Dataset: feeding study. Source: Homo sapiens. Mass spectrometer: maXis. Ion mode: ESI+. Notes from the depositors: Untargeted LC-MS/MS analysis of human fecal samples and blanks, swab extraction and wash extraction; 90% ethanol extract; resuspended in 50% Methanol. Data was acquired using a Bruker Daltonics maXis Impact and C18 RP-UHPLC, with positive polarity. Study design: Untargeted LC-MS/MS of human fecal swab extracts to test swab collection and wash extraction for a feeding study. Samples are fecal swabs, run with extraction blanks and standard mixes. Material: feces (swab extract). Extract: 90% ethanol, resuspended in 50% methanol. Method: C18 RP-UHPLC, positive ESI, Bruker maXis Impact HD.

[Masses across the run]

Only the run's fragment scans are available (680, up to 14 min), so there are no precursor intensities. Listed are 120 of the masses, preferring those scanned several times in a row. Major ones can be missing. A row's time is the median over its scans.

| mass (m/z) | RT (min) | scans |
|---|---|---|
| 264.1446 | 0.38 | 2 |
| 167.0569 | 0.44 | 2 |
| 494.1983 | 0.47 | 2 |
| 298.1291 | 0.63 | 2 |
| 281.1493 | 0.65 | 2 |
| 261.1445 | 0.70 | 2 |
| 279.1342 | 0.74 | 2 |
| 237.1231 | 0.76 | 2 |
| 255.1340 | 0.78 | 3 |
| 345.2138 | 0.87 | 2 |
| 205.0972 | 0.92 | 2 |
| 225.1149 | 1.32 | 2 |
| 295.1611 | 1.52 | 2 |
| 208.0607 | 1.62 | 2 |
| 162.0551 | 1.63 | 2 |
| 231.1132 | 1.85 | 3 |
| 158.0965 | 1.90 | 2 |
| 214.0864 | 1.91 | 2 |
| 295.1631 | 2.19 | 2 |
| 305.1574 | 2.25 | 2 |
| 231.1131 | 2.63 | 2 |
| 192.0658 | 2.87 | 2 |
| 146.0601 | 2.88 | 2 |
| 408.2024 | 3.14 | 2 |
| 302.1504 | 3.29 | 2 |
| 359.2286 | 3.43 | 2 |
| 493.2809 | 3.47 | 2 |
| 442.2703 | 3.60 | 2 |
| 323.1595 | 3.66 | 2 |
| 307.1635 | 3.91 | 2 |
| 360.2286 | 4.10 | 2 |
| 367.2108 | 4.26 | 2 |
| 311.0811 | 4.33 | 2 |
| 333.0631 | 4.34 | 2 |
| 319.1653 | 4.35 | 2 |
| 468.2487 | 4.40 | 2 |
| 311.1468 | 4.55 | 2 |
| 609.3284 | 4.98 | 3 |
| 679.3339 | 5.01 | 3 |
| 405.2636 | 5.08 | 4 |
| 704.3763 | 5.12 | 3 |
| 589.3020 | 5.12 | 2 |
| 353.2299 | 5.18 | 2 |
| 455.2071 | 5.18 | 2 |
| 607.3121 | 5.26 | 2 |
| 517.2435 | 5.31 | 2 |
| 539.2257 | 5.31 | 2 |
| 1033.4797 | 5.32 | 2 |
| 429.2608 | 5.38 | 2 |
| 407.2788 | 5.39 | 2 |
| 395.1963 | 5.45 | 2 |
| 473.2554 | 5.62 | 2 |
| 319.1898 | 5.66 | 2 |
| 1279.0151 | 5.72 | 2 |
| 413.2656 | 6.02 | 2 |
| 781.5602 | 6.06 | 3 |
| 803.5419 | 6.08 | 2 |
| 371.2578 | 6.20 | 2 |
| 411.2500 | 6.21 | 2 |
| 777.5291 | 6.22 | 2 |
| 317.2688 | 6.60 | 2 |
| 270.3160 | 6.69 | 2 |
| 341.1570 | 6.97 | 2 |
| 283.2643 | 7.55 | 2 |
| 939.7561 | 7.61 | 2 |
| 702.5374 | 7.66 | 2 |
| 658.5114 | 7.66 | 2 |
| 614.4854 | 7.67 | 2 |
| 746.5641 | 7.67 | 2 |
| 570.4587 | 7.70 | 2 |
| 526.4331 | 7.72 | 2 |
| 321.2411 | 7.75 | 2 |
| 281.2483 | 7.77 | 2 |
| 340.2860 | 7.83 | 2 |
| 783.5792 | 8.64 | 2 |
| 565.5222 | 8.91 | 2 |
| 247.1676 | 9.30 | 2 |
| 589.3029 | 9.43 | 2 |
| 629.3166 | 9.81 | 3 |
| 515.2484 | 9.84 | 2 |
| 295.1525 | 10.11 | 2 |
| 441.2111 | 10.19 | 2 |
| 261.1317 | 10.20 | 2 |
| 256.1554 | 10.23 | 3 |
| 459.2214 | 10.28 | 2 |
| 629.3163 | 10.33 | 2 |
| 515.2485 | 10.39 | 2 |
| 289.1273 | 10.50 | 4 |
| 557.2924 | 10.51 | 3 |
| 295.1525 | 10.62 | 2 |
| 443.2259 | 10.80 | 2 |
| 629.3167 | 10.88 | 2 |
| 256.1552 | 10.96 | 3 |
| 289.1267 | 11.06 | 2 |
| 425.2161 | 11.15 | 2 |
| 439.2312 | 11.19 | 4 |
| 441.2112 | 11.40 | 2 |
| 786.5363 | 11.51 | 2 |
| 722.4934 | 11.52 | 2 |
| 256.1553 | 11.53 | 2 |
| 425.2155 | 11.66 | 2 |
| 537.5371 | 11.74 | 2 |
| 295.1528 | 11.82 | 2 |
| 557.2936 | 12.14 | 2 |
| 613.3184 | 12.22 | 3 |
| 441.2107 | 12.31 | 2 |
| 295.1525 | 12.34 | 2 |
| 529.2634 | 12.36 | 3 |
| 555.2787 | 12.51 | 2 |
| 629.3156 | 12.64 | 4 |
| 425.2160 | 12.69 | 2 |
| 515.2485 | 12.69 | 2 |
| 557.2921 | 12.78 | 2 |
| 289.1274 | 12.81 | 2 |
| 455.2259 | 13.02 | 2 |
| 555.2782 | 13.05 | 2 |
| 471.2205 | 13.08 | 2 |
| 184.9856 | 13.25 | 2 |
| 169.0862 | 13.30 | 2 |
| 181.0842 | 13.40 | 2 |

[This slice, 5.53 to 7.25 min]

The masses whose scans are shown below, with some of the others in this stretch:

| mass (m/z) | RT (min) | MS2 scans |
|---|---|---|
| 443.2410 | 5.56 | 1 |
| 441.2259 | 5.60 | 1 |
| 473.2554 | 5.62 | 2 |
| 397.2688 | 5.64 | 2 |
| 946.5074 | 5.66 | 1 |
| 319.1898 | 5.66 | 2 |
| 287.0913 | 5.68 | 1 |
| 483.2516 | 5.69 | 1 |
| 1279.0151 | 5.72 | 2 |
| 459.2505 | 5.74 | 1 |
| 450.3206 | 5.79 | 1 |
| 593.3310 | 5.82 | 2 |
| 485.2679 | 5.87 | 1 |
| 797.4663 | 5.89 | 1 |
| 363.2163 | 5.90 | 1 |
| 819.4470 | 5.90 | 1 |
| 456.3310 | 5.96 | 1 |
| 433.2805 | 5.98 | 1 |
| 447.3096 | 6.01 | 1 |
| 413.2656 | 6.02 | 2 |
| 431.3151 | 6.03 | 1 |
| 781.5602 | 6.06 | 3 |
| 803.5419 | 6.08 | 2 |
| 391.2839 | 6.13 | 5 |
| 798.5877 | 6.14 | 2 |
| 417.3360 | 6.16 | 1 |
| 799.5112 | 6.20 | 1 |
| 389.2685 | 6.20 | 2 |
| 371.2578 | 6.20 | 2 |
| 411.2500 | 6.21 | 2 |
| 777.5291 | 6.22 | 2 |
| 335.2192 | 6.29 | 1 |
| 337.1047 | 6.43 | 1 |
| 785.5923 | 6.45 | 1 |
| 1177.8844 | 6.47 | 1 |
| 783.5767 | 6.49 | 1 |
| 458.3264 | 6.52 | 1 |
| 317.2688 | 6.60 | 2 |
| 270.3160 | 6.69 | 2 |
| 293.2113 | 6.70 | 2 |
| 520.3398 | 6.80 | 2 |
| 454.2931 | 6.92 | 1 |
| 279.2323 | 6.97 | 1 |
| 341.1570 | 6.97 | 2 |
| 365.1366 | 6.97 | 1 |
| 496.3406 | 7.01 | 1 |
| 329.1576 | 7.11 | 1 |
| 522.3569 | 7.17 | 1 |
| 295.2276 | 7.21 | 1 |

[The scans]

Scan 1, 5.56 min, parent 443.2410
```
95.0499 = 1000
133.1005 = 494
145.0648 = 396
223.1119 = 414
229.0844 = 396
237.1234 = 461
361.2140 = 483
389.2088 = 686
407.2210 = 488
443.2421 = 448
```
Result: Ion formula C26H35O6+; adduct and structure open. Estimated probability 1.00.
Chance of each structure for C26H34O6 [M+H]+: 0.18 CC12C(=O)CC3C(C)(C1=CCC2c1ccoc1)C(O)C1OCC2(C)C(O)CC(O)C3(C)C12 | 0.03 CC12CCC3C(C)(C(=O)CC4C(C)(C)C(O)CC(O)C34C)C1=CC(=O)OC2c1ccoc1 (in silico) | 0.79 none of these
Fragment ions: 95.0499 C6H7O+ | 133.1005 C10H13+ | 145.0648 C10H9O+ | 223.1119 C16H15O+ | 229.0844 C14H13O3+ | 361.2140 C25H29O2+ | 389.2088 C26H29O3+ loss of 3 H2O | 407.2210 C26H31O4+ loss of 2 H2O | 443.2421 C26H35O6+ (precursor)

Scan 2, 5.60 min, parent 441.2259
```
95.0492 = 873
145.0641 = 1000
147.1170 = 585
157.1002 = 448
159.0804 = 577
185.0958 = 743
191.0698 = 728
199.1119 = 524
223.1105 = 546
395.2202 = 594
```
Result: Ion formula C26H33O6+; adduct and structure open. Estimated probability 1.00.
Fragment ions: 95.0492 C6H7O+ | 145.0641 C10H9O+ | 147.1170 C11H15+ | 157.1002 C12H13+ | 159.0804 C11H11O+ | 185.0958 C13H13O+ | 191.0698 C11H11O3+ | 199.1119 C14H15O+ | 223.1105 C16H15O+ | 395.2202 C25H31O4+ loss of CH2O2

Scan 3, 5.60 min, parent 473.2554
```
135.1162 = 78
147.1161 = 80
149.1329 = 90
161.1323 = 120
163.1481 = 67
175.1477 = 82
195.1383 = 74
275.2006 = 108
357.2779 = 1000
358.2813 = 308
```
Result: Ion formula C24H41O7S+; adduct and structure open. Some main peaks are unassigned, so the spectrum may be mixed.

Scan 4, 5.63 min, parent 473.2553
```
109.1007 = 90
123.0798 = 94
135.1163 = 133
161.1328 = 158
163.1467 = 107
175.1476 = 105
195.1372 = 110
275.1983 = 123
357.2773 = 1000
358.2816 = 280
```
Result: Ion formula C24H41O7S+; adduct and structure open. Some main peaks are unassigned, so the spectrum may be mixed.

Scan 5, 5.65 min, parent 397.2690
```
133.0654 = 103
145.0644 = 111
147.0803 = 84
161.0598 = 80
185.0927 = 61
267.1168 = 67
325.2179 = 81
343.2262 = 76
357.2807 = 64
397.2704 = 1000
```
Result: Best ion formula, uncertain: C24H38NaO3+. Another ion of the same compound would help confirm this. Estimated probability 0.62.
Fragment ions: 133.0654 C9H9O+ | 145.0644 C10H9O+ | 147.0803 C10H11O+ | 161.0598 C10H9O2+ | 185.0927 C11H14NaO+ | 357.2807 C24H37O2+ loss of HNaO | 397.2704 C24H38NaO3+ (precursor)

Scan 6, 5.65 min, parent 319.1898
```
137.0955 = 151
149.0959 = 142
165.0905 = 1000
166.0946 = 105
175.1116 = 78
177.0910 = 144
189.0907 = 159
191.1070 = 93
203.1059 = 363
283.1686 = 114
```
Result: Ion C19H27O4+, likely [M+H]+ of C19H26O4; structure open. Estimated probability 0.95.
Fragment ions: 137.0955 C9H13O+ | 149.0959 C10H13O+ | 165.0905 C10H13O2+ | 175.1116 C12H15O+ | 177.0910 C11H13O2+ | 189.0907 C12H13O2+ | 191.1070 C12H15O2+ | 203.1059 C13H15O2+ | 283.1686 C19H23O2+ loss of 2 H2O

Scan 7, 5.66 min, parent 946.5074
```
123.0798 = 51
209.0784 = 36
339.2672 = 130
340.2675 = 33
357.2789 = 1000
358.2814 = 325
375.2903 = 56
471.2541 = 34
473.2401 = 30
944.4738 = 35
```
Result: Best ion formula, uncertain: C53H68N7O9+. Estimated probability 0.52.

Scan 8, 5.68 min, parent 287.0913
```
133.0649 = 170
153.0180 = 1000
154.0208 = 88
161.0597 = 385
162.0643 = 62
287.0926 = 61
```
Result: C16H14O5, seen as [M+H]+. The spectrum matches isosakuranetin, COc1ccc(C2CC(=O)c3c(O)cc(O)cc3O2)cc1 (MSI level 2). Compound class: Phenylpropanoids and polyketides > Flavonoids.
Fragment ions: 133.0649 C9H9O+ | 153.0180 C7H5O4+ | 161.0597 C10H9O2+ | 287.0926 C16H15O5+ (precursor)

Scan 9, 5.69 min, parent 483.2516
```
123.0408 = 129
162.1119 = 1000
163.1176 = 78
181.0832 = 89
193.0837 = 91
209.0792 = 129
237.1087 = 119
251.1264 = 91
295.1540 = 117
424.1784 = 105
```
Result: Precursor loses C3H9N to 424.1784. Formula: undetermined. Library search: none.

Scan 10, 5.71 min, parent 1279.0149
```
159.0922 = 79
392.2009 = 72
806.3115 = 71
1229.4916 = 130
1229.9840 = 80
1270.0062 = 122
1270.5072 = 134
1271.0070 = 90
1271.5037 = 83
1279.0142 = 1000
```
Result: Formula: undetermined. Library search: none.

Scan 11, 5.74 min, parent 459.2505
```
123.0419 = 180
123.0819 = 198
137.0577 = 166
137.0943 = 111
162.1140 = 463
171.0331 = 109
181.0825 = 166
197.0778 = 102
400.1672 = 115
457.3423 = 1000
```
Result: Formula: undetermined. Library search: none.

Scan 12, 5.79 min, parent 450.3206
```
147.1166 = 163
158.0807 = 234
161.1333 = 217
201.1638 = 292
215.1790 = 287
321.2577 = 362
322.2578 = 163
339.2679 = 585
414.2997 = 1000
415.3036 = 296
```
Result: glycodeoxycholic acid, C26H43NO5, [M+H]+, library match (level 2). SMILES OC1CC2C(CCC3CC(O)CCC32C)C2CCC(C(C)CCC(=O)NCC(=O)O)C12C. Class: Steroids and steroid derivatives.
Fragment ions: 147.1166 C11H15+ | 158.0807 C7H12NO3+ | 161.1333 C12H17+ | 201.1638 C15H21+ | 215.1790 C16H23+ | 321.2577 C24H33+ | 322.2578 C16H36NO5+ | 339.2679 C24H35O+ | 414.2997 C26H40NO3+ loss of 2 H2O

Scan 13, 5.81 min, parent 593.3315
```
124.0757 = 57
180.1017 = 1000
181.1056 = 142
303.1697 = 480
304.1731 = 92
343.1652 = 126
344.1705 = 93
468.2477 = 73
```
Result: [M+H]+ of C33H44N4O6; best candidate, uncertain: Urobilinogen, CCC1=C(C)C(Cc2[nH]c(Cc3[nH]c(CC4NC(=O)C(C)=C4CC)c(C)c3CCC(=O)O)c(CCC(=O)O)c2C)NC1=O. Estimated probability 0.65. Class: Tetrapyrroles and derivatives.
Chance of each structure for C33H44N4O6 [M+H]+: 0.65 Urobilinogen, CCC1=C(C)C(Cc2[nH]c(Cc3[nH]c(CC4NC(=O)C(C)=C4CC)c(C)c3CCC(=O)O)c(CCC(=O)O)c2C)NC1=O | 0.06 CCC1=C(C)C(Cc2[nH]c(Cc3[nH]c(CC4NC(=O)C(CC)=C4C)c(C)c3CCC(=O)O)c(CCC(=O)O)c2C)NC1=O | 0.29 none of these
Fragment ions: 124.0757 C7H10NO+ | 180.1017 C10H14NO2+ | 303.1697 C17H23N2O3+ | 343.1652 C19H23N2O4+ | 468.2477 C26H34N3O5+

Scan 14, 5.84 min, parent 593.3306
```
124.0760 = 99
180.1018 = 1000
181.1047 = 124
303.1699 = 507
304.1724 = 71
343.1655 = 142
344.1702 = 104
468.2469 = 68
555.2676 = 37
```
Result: [M+H]+ of C33H44N4O6; best candidate, uncertain: Urobilinogen, CCC1=C(C)C(Cc2[nH]c(Cc3[nH]c(CC4NC(=O)C(C)=C4CC)c(C)c3CCC(=O)O)c(CCC(=O)O)c2C)NC1=O. Estimated probability 0.64. Class: Tetrapyrroles and derivatives.
Chance of each structure for C33H44N4O6 [M+H]+: 0.64 Urobilinogen, CCC1=C(C)C(Cc2[nH]c(Cc3[nH]c(CC4NC(=O)C(C)=C4CC)c(C)c3CCC(=O)O)c(CCC(=O)O)c2C)NC1=O | 0.06 CCC1=C(C)C(Cc2[nH]c(Cc3[nH]c(CC4NC(=O)C(CC)=C4C)c(C)c3CCC(=O)O)c(CCC(=O)O)c2C)NC1=O | 0.30 none of these
Fragment ions: 124.0760 C7H10NO+ | 180.1018 C10H14NO2+ | 303.1699 C17H23N2O3+ | 343.1655 C19H23N2O4+ | 468.2469 C26H34N3O5+

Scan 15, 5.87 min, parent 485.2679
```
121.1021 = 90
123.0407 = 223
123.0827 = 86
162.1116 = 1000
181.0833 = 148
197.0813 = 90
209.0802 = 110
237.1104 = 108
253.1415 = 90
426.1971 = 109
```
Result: Precursor loses C3H9N to 426.1971. By mass alone: 121.1021 C9H13+. Formula: undetermined. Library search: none.

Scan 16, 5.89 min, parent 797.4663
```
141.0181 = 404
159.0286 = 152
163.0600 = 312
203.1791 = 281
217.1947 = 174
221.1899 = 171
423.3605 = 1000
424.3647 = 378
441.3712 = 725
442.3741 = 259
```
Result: Tentatively Soyasaponin III, CC1(C)CC(O)C2(C)CCC3(C)C(=CCC4C5(C)CCC(OC6OC(C(=O)O)C(O)C(O)C6OC6OC(CO)C(O)C(O)C6O)C(C)(CO)C5CCC43C)C2C1 or a related isomer (C42H68O14, [M+H]+). Estimated probability 0.53. Class: Prenol lipids.
Chance of each structure for C42H68O14 [M+H]+: 0.43 Soyasaponin III, CC1(C)CC(O)C2(C)CCC3(C)C(=CCC4C5(C)CCC(OC6OC(C(=O)O)C(O)C(O)C6OC6OC(CO)C(O)C(O)C6O)C(C)(CO)C5CCC43C)C2C1 | 0.07 CC1(C)CC2C3=CCC4C5(C)CCC(OC6OC(C(=O)O)C(O)C(O)C6OC6OC(CO)C(O)C(O)C6O)C(C)(CO)C5CCC4(C)C3(C)CCC2(C)CC1O | 0.50 none of these
Fragment ions: 141.0181 C6H5O4+ | 159.0286 C6H7O5+ | 163.0600 C6H11O5+ | 203.1791 C15H23+ | 217.1947 C16H25+ | 221.1899 C15H25O+ | 423.3605 C30H47O+ | 441.3712 C30H49O2+

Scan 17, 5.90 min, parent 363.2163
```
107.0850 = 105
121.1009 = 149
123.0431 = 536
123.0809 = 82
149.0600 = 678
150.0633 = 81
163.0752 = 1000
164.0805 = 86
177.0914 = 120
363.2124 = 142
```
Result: Ion formula C21H31O5+; adduct and structure open. Estimated probability 1.00.
Fragment ions: 107.0850 C8H11+ | 121.1009 C9H13+ | 149.0600 C9H9O2+ | 163.0752 C10H11O2+ | 177.0914 C11H13O2+

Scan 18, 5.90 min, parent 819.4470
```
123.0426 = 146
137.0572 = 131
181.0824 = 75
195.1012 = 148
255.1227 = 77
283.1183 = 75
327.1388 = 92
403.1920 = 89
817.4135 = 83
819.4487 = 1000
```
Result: Comes out with scan 16, and together they fit one molecule, C42H68O14, as [M+H]+ there and [M+Na]+ here. Tentatively Soyasaponin III, CC1(C)CC(O)C2(C)CCC3(C)C(=CCC4C5(C)CCC(OC6OC(C(=O)O)C(O)C(O)C6OC6OC(CO)C(O)C(O)C6O)C(C)(CO)C5CCC43C)C2C1 or a related isomer (C42H68O14, [M+Na]+). Another ion of the same compound would help confirm this. Estimated probability 0.59.
Fragment ions: 181.0824 C8H14NaO3+ | 195.1012 C11H15O3+ | 283.1183 C14H19O6+ | 819.4487 C42H68NaO14+ (precursor)

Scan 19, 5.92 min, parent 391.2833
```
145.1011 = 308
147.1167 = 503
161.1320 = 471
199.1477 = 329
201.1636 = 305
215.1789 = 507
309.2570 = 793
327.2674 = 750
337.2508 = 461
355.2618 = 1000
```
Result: [M+H]+, C24H38O4, CC(CCC(=O)O)C1CCC2C3CCC4CC(O)CCC4(C)C3CC(=O)C12C, 12-Ketolithocholic acid [level 2]. Compound class: Steroids and steroid derivatives.
Fragment ions: 145.1011 C11H13+ | 147.1167 C11H15+ | 161.1320 C12H17+ | 199.1477 C15H19+ | 201.1636 C15H21+ | 215.1789 C16H23+ | 309.2570 C23H33+ | 327.2674 C23H35O+ loss of CH2O2 + H2O | 337.2508 C24H33O+ loss of 3 H2O | 355.2618 C24H35O2+ loss of 2 H2O

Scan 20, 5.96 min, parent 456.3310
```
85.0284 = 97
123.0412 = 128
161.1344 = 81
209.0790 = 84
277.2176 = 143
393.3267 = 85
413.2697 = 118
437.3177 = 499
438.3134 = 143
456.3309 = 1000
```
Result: By mass alone: 85.0284 C4H5O2+. Formula: undetermined. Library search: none.

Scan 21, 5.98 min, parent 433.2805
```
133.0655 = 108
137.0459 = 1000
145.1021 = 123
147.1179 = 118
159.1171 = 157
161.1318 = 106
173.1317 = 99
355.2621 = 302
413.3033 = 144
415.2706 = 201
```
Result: Precursor loses H2O to 415.2706. By mass alone: 159.1171 C12H15+, 147.1179 C11H15+, 145.1021 C11H13+. Formula candidates: C23H37N4O4+, score 0.44. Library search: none.

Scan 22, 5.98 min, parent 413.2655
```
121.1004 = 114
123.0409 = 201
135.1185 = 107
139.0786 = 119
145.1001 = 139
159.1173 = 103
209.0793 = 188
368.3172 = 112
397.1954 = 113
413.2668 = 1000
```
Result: Ion C24H38NaO4+, likely [M+Na]+ of C24H38O4; structure open. Estimated probability 0.76. Class: Steroids and steroid derivatives.
Chance of each structure for C24H38O4 [M+Na]+: 0.47 Apocholic acid, CC(CCC(=O)O)C1CCC2=C3CCC4CC(O)CCC4(C)C3CC(O)C21C | 0.05 3beta,7beta-Dihydroxychol-5-en-24-oic Acid, CC(CCC(=O)O)C1CCC2C3C(O)C=C4CC(O)CCC4(C)C3CCC12C | 0.48 none of these
Fragment ions: 121.1004 C9H13+ | 159.1173 C12H15+ | 413.2668 C24H38NaO4+ (precursor)

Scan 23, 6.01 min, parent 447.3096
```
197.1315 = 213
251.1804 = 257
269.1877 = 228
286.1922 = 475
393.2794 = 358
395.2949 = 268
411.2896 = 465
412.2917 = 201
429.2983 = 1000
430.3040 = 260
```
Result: Ion formula C27H43O5+; adduct and structure open. Estimated probability 0.99. Class: Steroids and steroid derivatives.
Fragment ions: 197.1315 C15H17+ | 393.2794 C27H37O2+ loss of 3 H2O | 411.2896 C27H39O3+ loss of 2 H2O | 429.2983 C27H41O4+ loss of H2O

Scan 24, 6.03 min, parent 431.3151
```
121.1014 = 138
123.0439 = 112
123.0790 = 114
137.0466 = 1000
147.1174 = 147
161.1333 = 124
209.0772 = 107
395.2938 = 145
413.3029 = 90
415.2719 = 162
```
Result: Best ion formula, uncertain: C27H43O4+. Some main peaks are unassigned, so the spectrum may be mixed.

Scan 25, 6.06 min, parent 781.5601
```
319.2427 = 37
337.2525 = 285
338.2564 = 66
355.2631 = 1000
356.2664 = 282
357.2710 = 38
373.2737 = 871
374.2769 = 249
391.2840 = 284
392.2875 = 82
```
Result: Elutes with scan 19, and the two masses fit one molecule, C24H38O4, as [M+H]+ there and [2M+H]+ here. That would make the ion C48H77O8+.
Fragment ions: 337.2525 C24H33O+ | 355.2631 C24H35O2+ | 373.2737 C24H37O3+ | 391.2840 C24H39O4+

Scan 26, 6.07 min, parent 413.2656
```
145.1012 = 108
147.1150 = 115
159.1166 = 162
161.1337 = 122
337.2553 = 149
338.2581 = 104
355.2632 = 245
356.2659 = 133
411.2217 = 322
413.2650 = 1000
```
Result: Ion formula C24H38NaO4+; adduct and structure open. Estimated probability 1.00. Class: Steroids and steroid derivatives.
Fragment ions: 145.1012 C11H13+ | 159.1166 C12H15+ | 161.1337 C12H17+ | 337.2553 C24H33O+ | 413.2650 C24H38NaO4+ (precursor)

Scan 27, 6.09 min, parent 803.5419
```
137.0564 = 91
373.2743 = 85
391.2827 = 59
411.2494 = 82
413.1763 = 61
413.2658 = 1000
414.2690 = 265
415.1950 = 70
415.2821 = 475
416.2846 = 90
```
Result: Comes out with scan 19, and the two masses fit one molecule, C24H38O4, as [M+H]+ there and [2M+Na]+ here. So this ion is probably C48H76NaO8+.
Fragment ions: 411.2494 C24H36NaO4+

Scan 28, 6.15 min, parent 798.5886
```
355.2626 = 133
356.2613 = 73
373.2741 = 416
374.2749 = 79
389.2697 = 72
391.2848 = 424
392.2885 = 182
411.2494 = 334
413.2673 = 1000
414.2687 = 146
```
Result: This mass peaks at the same time as that of scan 19, and together they fit one molecule, C24H38O4, as [M+H]+ there and [2M+NH4]+ here. So this ion is probably C48H80NO8+.
Fragment ions: 355.2626 C24H35O2+ | 356.2613 C23H34NO2+ | 373.2741 C24H37O3+ | 389.2697 C24H37O4+ | 391.2848 C24H39O4+ | 413.2673 C26H37O4+

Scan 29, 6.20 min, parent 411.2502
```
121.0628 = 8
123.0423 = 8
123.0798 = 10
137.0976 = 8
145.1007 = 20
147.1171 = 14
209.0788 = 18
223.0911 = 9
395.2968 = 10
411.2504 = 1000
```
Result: [M+Na]+ of C24H36O4; best candidate, uncertain: 3,12-Diketocholanic acid, CC(CCC(=O)O)C1CCC2C3CCC4CC(=O)CCC4(C)C3CC(=O)C12C. A better scan would help confirm this. Estimated probability 0.54.
Chance of each structure for C24H36O4 [M+Na]+: 0.54 3,12-Diketocholanic acid, CC(CCC(=O)O)C1CCC2C3CCC4CC(=O)CCC4(C)C3CC(=O)C12C | 0.46 none of these
Fragment ions: 121.0628 C6H10NaO+ | 137.0976 C9H13O+ | 145.1007 C11H13+ | 147.1171 C11H15+ | 411.2504 C24H36NaO4+ (precursor)

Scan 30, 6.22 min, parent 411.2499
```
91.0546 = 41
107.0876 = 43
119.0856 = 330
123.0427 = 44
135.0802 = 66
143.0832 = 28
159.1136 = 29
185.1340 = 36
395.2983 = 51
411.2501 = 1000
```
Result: Ion C24H36NaO4+, likely [M+Na]+ of C24H36O4; structure open. Estimated probability 0.91. Class: Steroids and steroid derivatives. A better scan would help confirm this.
Chance of each structure for C24H36O4 [M+Na]+: 0.40 3,12-Diketocholanic acid, CC(CCC(=O)O)C1CCC2C3CCC4CC(=O)CCC4(C)C3CC(=O)C12C | 0.20 7alpha-hydroxy-3-oxochol-4-en-24-oate, CC(CCC(=O)O)C1CCC2C3C(O)CC4=CC(=O)CCC4(C)C3CCC12C | 0.07 3,6-Diketocholanic acid, CC(CCC(=O)O)C1CCC2C3CC(=O)C4CC(=O)CCC4(C)C3CCC12C | 0.33 none of these
Fragment ions: 91.0546 C7H7+ | 119.0856 C9H11+ | 135.0802 C9H11O+ | 185.1340 C14H17+ | 411.2501 C24H36NaO4+ (precursor)

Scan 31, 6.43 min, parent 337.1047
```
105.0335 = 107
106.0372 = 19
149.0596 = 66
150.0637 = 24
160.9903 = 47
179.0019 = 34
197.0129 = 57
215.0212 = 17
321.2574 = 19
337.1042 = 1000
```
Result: Likely Diethylene glycol dibenzoate, O=C(OCCOCCOC(=O)c1ccccc1)c1ccccc1 (C18H18O5, [M+Na]+).

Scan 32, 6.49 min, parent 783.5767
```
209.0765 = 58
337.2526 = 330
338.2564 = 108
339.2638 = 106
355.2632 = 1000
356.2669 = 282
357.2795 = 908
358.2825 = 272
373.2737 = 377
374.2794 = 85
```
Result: Tentatively CC(CCC(=O)O)C1CCC2C3C(O)CC4CC(OC(=O)CCC(C)C5CCC6C7C(O)CC8CC(O)CCC8(C)C7CC(O)C56C)CCC4(C)C3CCC12C or a related isomer (C48H78O8, [M+H]+). Estimated probability 0.51.
Chance of each structure for C48H78O8 [M+H]+: 0.24 CC(CCC(=O)O)C1CCC2C3C(O)CC4CC(OC(=O)CCC(C)C5CCC6C7C(O)CC8CC(O)CCC8(C)C7CC(O)C56C)CCC4(C)C3CCC12C | 0.10 CC(CCC(=O)OC1CCC2(C)C(C1)CC(O)C1C2CC(O)C2(C)C(C(C)CCC(=O)O)CCC12)C1CCC2C3CCC4CC(O)CCC4(C)C3CC(O)C12C | 0.07 CC(CCC(=O)OC1CCC2(C)C(C1)CC(O)C1C2CC(O)C2(C)C(C(C)CCC(=O)O)CCC12)C1CCC2C3C(O)CC4CC(O)CCC4(C)C3CCC12C | 0.59 none of these
Fragment ions: 337.2526 C24H33O+ | 355.2632 C24H35O2+ | 357.2795 C24H37O2+ | 373.2737 C24H37O3+

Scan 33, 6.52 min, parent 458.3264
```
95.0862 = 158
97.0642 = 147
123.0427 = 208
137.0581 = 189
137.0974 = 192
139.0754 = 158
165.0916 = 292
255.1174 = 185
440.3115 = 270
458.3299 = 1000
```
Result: By mass alone: 137.0974 C9H13O+, 95.0862 C7H11+. Formula: undetermined. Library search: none.

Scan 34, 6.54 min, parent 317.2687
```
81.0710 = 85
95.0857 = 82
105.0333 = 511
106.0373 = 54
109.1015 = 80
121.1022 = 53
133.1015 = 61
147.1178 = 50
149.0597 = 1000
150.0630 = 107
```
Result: Ion C18H37O4+, likely [M+H]+ of C18H36O4; structure open.

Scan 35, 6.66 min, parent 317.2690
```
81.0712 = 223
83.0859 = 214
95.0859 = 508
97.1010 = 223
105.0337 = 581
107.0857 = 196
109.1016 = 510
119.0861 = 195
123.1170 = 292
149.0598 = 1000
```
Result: Ion formula C18H37O4+; adduct and structure open. Estimated probability 0.98. Class: Fatty Acyls.
Fragment ions: 81.0712 C6H9+ | 83.0859 C6H11+ | 95.0859 C7H11+ | 97.1010 C7H13+ | 107.0857 C8H11+ | 109.1016 C8H13+ | 119.0861 C9H11+ | 123.1170 C9H15+

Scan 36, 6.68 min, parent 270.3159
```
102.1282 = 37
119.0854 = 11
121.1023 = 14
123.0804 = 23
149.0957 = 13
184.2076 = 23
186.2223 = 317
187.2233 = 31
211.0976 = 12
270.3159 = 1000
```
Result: Best ion formula, uncertain: C18H40N+. A better scan would help confirm this. Estimated probability 0.83.
Fragment ions: 102.1282 C6H16N+ | 184.2076 C12H26N+ loss of C6H14 | 186.2223 C12H28N+ loss of C6H12 | 270.3159 C18H40N+ (precursor)

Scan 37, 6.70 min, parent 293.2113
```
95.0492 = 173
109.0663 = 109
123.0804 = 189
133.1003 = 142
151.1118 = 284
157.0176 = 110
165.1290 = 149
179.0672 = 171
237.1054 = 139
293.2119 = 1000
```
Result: Ion formula C18H29O3+; adduct and structure open. Estimated probability 0.98.
Fragment ions: 95.0492 C6H7O+ | 133.1003 C10H13+ | 151.1118 C10H15O+ | 165.1290 C11H17O+ | 293.2119 C18H29O3+ (precursor)

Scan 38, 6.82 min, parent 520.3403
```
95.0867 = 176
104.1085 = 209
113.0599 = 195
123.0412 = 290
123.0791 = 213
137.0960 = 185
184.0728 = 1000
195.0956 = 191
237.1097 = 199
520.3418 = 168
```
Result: Fragments are those of a lysophosphatidylcholine. Mass fits LPC 18:2, C26H50NO7P, as [M+H]+.
Fragment ions: 95.0867 C7H11+ | 113.0599 C6H9O2+ | 137.0960 C9H13O+ | 184.0728 C5H15NO4P+ | 520.3418 C26H51NO7P+ (precursor)

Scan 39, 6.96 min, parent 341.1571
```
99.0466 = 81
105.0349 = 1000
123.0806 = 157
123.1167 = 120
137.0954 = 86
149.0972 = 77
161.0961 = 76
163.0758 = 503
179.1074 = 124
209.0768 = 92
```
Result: Best ion formula, uncertain: C15H26NaO7+. This spectrum alone may not be enough to confirm it. Estimated probability 0.60.
Fragment ions: 105.0349 C7H5O+ | 123.1167 C9H15+ | 137.0954 C9H13O+ | 149.0972 C10H13O+ | 161.0961 C11H13O+ | 163.0758 C10H11O2+ | 179.1074 C11H15O2+

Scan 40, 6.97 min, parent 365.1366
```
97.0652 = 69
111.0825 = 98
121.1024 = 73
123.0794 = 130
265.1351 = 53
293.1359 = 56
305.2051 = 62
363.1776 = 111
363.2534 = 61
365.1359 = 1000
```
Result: Best ion formula, uncertain: C20H22NaO5+.

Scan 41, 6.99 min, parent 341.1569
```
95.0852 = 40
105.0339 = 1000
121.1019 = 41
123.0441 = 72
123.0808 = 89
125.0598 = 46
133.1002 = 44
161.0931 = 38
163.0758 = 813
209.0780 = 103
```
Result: Best ion formula, uncertain: C15H26NaO7+. This spectrum alone may not be enough to confirm it. Estimated probability 0.69.
Fragment ions: 105.0339 C7H5O+ | 121.1019 C9H13+ | 125.0598 C7H9O2+ | 163.0758 C10H11O2+

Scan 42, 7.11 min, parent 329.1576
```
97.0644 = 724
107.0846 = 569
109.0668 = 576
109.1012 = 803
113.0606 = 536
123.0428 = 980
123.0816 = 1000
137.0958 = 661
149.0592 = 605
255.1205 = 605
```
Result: By mass alone: 113.0606 C6H9O2+, 109.1012 C8H13+. Formula: undetermined. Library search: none.

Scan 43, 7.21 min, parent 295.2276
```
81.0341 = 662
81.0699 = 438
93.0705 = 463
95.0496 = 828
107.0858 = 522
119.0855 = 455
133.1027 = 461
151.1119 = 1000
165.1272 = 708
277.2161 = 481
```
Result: Tentatively the lipid FA 18:3;O (C18H30O3, [M+H]+). Estimated probability 0.70.
Fragment ions: 81.0341 C5H5O+ | 81.0699 C6H9+ | 93.0705 C7H9+ | 95.0496 C6H7O+ | 107.0858 C8H11+ | 119.0855 C9H11+ | 133.1027 C10H13+ | 151.1119 C10H15O+ | 165.1272 C11H17O+ | 277.2161 C18H29O2+ loss of H2O

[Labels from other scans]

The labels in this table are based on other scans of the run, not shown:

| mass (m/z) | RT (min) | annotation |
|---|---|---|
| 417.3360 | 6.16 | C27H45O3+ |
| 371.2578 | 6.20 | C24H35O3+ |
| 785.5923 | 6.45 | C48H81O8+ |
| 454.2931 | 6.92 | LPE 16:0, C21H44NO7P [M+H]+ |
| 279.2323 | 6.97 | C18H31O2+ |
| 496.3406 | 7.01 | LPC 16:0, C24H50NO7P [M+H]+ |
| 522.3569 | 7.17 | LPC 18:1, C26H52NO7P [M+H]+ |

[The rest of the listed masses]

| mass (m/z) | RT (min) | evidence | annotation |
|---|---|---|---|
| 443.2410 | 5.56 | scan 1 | C26H35O6+ |
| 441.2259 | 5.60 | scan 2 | C26H33O6+ |
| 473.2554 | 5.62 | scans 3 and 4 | probably C24H41O7S+ (the spectrum may be mixed) |
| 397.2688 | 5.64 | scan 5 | tentatively C24H38NaO3+ |
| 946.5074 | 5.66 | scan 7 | tentatively C53H68N7O9+ |
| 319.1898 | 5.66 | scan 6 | probably C19H26O4 [M+H]+ |
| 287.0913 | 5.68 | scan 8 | putatively isosakuranetin, C16H14O5 [M+H]+ |
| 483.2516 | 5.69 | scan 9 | unassigned |
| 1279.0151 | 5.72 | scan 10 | unassigned |
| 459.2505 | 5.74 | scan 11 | unassigned |
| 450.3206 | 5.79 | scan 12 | putatively glycodeoxycholic acid, C26H43NO5 [M+H]+ |
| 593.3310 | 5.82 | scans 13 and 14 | tentatively Urobilinogen, C33H44N4O6 [M+H]+ |
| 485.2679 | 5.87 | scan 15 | unassigned |
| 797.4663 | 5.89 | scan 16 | tentatively Soyasaponin III or an isomer, C42H68O14 [M+H]+ |
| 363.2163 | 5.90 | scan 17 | C21H31O5+ |
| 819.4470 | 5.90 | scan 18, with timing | probably [M+Na]+ of the molecule that gives 797.4663 (tentatively Soyasaponin III or an isomer) |
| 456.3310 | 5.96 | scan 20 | unassigned |
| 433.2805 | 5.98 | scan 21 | unassigned |
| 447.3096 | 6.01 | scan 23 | C27H43O5+ |
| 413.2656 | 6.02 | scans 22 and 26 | probably C24H38O4 [M+Na]+ |
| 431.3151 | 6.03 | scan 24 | tentatively C27H43O4+ (the spectrum may be mixed) |
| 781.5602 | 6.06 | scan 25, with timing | probably [2M+H]+ of the molecule that gives 391.2839 (putatively 12-Ketolithocholic acid) |
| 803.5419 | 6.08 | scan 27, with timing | probably [2M+Na]+ of the molecule that gives 391.2839 (putatively 12-Ketolithocholic acid) |
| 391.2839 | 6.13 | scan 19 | putatively 12-Ketolithocholic acid, C24H38O4 [M+H]+ |
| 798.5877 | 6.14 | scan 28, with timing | probably [2M+NH4]+ of the molecule that gives 391.2839 (putatively 12-Ketolithocholic acid) |
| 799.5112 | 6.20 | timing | probably [2M+Na]+ of the molecule that gives 411.2500 (tentatively 3,12-Diketocholanic acid) |
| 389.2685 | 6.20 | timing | probably [M+H]+ of the molecule that gives 411.2500 (tentatively 3,12-Diketocholanic acid) |
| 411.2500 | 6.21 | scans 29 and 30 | tentatively 3,12-Diketocholanic acid, C24H36O4 [M+Na]+ |
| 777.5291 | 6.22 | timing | probably [2M+H]+ of the molecule that gives 411.2500 (tentatively 3,12-Diketocholanic acid) |
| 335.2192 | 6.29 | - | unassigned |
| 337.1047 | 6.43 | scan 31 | likely Diethylene glycol dibenzoate, C18H18O5 [M+Na]+, usually a lab contaminant |
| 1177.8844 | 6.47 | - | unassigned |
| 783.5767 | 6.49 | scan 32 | tentatively CC(CCC(=O)O)C1CCC2C3C(O)CC4CC(OC(=O)CCC(C)C5CCC6C7C(O)CC8CC(O)CCC8(C)C7CC(O)C56C)CCC4(C)C3CCC12C or an isomer, C48H78O8 [M+H]+ |
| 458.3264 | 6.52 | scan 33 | unassigned |
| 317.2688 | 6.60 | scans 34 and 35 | probably C18H36O4 [M+H]+ |
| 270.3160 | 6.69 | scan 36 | tentatively C18H40N+ |
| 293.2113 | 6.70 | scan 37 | C18H29O3+ |
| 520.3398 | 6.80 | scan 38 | LPC 18:2, C26H50NO7P [M+H]+ |
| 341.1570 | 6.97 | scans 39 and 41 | tentatively C15H26NaO7+ |
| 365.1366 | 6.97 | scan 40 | tentatively C20H22NaO5+ |
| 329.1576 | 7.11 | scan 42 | unassigned |
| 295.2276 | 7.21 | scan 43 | tentatively FA 18:3;O, C18H30O3 [M+H]+ |

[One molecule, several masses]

- At 5.89 min, 2 masses probably come from one molecule, tentatively Soyasaponin III or an isomer (C42H68O14): 797.4663 [M+H]+ and 819.4470 [M+Na]+.
- At 6.13 min, 4 masses probably come from one molecule, putatively 12-Ketolithocholic acid (C24H38O4): 391.2839 [M+H]+, 781.5602 [2M+H]+, 803.5419 [2M+Na]+ and 798.5877 [2M+NH4]+.
- At 6.21 min, 4 masses probably come from one molecule, tentatively 3,12-Diketocholanic acid (C24H36O4): 411.2500 [M+Na]+, 389.2685 [M+H]+, 777.5291 [2M+H]+ and 799.5112 [2M+Na]+.